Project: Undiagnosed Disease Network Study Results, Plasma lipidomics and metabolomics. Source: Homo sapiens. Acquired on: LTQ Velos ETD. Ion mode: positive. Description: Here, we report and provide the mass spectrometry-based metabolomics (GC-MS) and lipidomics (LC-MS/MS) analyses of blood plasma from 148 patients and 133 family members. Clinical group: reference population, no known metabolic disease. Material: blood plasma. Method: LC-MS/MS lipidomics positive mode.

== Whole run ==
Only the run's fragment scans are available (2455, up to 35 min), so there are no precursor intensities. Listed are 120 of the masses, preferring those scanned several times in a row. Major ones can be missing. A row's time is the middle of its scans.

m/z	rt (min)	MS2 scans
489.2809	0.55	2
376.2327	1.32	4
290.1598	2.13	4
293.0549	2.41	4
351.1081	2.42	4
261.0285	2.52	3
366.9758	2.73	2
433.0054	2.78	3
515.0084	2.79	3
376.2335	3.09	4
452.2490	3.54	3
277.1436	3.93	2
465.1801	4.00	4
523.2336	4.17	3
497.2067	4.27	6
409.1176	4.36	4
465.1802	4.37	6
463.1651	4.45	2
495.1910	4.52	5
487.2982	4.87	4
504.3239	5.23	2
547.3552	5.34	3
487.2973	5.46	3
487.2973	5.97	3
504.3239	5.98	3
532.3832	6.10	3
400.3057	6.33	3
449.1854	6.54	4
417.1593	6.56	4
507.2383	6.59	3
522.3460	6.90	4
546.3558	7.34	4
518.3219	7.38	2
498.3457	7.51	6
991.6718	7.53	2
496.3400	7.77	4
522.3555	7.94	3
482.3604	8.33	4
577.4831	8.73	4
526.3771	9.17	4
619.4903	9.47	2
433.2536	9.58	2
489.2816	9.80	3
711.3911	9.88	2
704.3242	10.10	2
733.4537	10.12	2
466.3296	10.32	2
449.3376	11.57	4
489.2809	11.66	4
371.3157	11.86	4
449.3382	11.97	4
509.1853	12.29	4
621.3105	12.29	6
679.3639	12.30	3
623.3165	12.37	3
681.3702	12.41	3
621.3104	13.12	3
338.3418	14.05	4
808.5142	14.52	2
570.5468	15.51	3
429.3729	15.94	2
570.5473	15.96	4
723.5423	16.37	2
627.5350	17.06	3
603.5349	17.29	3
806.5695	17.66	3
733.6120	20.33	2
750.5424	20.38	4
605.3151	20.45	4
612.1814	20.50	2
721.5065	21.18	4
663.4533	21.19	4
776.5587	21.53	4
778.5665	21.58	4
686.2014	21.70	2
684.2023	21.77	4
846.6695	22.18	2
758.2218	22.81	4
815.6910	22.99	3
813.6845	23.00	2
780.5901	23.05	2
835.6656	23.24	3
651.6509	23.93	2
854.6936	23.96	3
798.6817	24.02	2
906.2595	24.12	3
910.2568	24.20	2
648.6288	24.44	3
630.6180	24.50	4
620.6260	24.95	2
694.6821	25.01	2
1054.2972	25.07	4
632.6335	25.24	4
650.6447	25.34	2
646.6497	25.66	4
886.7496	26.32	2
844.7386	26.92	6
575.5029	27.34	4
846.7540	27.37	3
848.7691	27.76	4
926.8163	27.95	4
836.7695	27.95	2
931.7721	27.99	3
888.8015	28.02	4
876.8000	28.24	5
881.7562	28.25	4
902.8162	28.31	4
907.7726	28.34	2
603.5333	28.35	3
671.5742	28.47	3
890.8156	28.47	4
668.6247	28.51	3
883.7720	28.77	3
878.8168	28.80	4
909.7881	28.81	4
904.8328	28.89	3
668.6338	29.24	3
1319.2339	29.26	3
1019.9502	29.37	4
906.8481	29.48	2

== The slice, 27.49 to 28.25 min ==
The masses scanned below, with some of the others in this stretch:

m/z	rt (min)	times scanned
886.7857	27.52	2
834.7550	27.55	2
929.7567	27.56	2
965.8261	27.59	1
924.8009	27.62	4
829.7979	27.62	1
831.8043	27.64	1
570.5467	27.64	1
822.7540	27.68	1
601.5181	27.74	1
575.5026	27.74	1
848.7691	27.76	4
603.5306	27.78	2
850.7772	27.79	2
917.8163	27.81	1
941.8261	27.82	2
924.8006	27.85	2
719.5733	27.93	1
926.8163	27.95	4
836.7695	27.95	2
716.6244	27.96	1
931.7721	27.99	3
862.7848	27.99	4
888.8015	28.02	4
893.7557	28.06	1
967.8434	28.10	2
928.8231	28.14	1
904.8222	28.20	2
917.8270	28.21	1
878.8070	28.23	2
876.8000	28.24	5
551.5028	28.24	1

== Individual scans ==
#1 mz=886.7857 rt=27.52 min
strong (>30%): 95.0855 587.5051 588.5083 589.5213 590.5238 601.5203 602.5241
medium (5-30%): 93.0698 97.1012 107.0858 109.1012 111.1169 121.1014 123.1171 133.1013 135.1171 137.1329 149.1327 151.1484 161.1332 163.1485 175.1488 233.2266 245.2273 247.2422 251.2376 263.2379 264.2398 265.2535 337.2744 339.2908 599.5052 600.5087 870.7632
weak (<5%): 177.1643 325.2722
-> Level 3: TG 53:4 | C56H100O6 | [M+NH4]+.
Peaks:
  93.0698 C7H9+
  95.0855 C7H11+
  97.1012 C7H13+
  107.0858 C8H11+
  109.1012 C8H13+
  111.1169 C8H15+
  121.1014 C9H13+
  123.1171 C9H15+
  133.1013 C10H13+
  135.1171 C10H15+
  137.1329 C10H17+
  149.1327 C11H17+
  151.1484 C11H19+
  161.1332 C12H17+
  163.1485 C12H19+
  175.1488 C13H19+
  177.1643 C13H21+
  233.2266 C17H29+
  245.2273 C18H29+
  247.2422 C18H31+
  251.2376 C17H31O+
  263.2379 C18H31O+
  265.2535 C18H33O+
  337.2744 C21H37O3+
  339.2908 C21H39O3+
  587.5051 C38H67O4+
  589.5213 C38H69O4+
  599.5052 C39H67O4+
  601.5203 C39H69O4+

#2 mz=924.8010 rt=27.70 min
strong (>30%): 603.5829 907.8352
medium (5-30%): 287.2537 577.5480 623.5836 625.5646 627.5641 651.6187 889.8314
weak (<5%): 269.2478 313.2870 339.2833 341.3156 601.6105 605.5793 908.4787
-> The ion is C59H106NO6+. A better scan would help confirm this.

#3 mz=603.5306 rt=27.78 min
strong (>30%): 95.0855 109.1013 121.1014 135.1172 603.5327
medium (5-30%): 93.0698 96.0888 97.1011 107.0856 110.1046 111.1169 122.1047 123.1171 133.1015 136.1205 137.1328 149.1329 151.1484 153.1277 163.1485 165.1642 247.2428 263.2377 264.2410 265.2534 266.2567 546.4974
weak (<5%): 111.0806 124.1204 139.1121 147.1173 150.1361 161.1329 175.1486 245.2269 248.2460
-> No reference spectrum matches. Ranked ion formulas (unconfirmed): C34H71N2O6+, score 0.74. Assuming C34H71N2O6+: fragment formulas: 265.2534 C18H33O+, 263.2377 C18H31O+, 247.2428 C18H31+, 245.2269 C18H29+, 175.1486 C13H19+, 165.1642 C12H21+, 163.1485 C12H19+, 161.1329 C12H17+, 153.1277 C10H17O+, 151.1484 C11H19+, 149.1329 C11H17+, 147.1173 C11H15+, 139.1121 C9H15O+, 137.1328 C10H17+, 135.1172 C10H15+, 133.1015 C10H13+, 123.1171 C9H15+, 121.1014 C9H13+, 111.1169 C8H15+, 111.0806 C7H11O+, 109.1013 C8H13+, 107.0856 C8H11+, 97.1011 C7H13+, 95.0855 C7H11+, 93.0698 C7H9+.

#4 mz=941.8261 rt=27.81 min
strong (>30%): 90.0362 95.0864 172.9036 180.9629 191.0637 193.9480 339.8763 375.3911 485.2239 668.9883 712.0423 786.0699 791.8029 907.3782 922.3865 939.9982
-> The ion is C59H109N2O6+. This ion alone may not settle the call.

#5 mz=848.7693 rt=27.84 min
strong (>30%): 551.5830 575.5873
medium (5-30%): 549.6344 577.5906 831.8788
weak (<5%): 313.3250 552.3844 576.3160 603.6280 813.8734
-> The ion is C53H102NO6+. A better scan would help confirm this.

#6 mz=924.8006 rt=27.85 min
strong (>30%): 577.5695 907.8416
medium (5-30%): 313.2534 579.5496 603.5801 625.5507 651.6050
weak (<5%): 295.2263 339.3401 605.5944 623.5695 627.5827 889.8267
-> C59H106NO6+; most likely C59H102O6 as [M+NH4]+. No structure assigned. (p = 0.77).
Peaks:
  313.2534 C22H33O+
  577.5695 C42H73+
  579.5496 C41H71O+

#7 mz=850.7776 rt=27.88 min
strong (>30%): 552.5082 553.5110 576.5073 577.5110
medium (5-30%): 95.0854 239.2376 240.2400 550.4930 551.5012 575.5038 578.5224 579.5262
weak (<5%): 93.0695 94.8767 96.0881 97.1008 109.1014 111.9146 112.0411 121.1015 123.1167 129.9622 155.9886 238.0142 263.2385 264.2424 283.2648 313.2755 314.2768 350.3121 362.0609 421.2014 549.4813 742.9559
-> The ion is C53H102NO6+. The selected precursor is its M+2 isotope peak.

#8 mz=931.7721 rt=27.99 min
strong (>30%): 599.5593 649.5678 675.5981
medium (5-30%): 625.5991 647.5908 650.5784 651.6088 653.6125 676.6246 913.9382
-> The ion is C59H104NaO6+. A better scan would help confirm this.

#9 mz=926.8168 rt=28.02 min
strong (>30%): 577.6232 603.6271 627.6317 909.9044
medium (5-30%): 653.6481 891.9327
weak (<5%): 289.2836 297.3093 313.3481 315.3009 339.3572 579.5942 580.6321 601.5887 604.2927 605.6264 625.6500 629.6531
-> Tentative composition C59H108NO6+.

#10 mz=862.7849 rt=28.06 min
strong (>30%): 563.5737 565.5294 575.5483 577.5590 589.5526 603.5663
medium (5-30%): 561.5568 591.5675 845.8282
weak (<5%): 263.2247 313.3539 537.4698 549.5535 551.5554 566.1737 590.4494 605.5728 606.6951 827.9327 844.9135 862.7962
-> Tentative composition C54H104NO6+. A better scan would help confirm this.

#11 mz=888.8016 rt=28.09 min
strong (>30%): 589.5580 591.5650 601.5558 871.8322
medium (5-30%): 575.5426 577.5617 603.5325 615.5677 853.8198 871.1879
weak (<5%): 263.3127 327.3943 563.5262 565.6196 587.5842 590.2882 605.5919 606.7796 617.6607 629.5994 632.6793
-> Tentative composition C56H106NO6+. A better scan would help confirm this.

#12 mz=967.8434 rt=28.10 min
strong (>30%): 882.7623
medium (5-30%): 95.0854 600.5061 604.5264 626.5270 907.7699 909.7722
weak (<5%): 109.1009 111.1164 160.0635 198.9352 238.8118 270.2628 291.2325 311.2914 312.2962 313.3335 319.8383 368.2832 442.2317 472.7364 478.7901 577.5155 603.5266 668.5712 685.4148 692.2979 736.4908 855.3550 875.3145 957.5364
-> Tentative composition C61H111N2O6+. This ion alone may not settle the call.

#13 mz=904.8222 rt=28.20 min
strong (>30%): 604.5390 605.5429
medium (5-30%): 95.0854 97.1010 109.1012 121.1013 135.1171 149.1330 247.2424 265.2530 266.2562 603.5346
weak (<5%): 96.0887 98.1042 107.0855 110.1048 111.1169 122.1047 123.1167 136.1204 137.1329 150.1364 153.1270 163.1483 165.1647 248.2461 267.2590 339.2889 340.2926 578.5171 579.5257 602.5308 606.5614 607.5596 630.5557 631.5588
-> The ion is C57H108NO6+. The selected precursor is its M+2 isotope peak.

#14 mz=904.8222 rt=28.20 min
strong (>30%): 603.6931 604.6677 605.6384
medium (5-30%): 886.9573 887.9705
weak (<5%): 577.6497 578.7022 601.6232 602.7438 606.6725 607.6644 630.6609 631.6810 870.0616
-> The ion is C57H108NO6+. The selected precursor is its M+2 isotope peak.

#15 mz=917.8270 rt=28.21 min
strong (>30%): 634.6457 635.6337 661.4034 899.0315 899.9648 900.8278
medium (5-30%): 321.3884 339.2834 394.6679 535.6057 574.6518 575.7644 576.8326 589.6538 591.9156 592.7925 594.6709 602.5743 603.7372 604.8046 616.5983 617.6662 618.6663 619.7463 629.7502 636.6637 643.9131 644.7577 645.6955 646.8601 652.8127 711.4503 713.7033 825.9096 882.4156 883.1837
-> Tentative composition C57H109N2O6+. This ion alone may not settle the call.

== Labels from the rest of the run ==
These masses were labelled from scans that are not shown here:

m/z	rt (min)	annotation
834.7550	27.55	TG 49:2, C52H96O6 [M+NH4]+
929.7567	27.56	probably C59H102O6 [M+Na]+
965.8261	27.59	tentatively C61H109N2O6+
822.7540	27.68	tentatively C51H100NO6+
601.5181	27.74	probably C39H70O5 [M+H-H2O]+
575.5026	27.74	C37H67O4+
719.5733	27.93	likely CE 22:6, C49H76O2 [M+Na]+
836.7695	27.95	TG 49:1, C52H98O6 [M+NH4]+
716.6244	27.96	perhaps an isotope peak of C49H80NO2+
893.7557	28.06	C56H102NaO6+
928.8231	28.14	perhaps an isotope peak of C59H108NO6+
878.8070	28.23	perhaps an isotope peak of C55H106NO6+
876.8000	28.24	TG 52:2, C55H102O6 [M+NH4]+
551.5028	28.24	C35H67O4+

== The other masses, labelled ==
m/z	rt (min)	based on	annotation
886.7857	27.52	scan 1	TG 53:4, C56H100O6 [M+NH4]+
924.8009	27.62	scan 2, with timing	probably [M+NH4]+ of the molecule that gives 929.7567 (C59H102O6)
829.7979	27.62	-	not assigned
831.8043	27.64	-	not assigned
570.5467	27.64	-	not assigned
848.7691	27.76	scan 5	probably C53H102NO6+
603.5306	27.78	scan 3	not assigned
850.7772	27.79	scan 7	perhaps an isotope peak of C53H102NO6+
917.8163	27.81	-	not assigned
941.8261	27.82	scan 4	probably C59H109N2O6+
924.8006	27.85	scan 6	probably C59H102O6 [M+NH4]+
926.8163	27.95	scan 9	tentatively C59H108NO6+
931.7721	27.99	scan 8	probably C59H104NaO6+
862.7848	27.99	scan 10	tentatively C54H104NO6+
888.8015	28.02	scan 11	tentatively C56H106NO6+
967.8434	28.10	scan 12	tentatively C61H111N2O6+
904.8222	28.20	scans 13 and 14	perhaps an isotope peak of C57H108NO6+
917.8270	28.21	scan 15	tentatively C57H109N2O6+

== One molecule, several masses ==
- At 27.56 min, 2 masses probably come from one molecule, C59H102O6: 929.7567 [M+Na]+ and 924.8009 [M+NH4]+.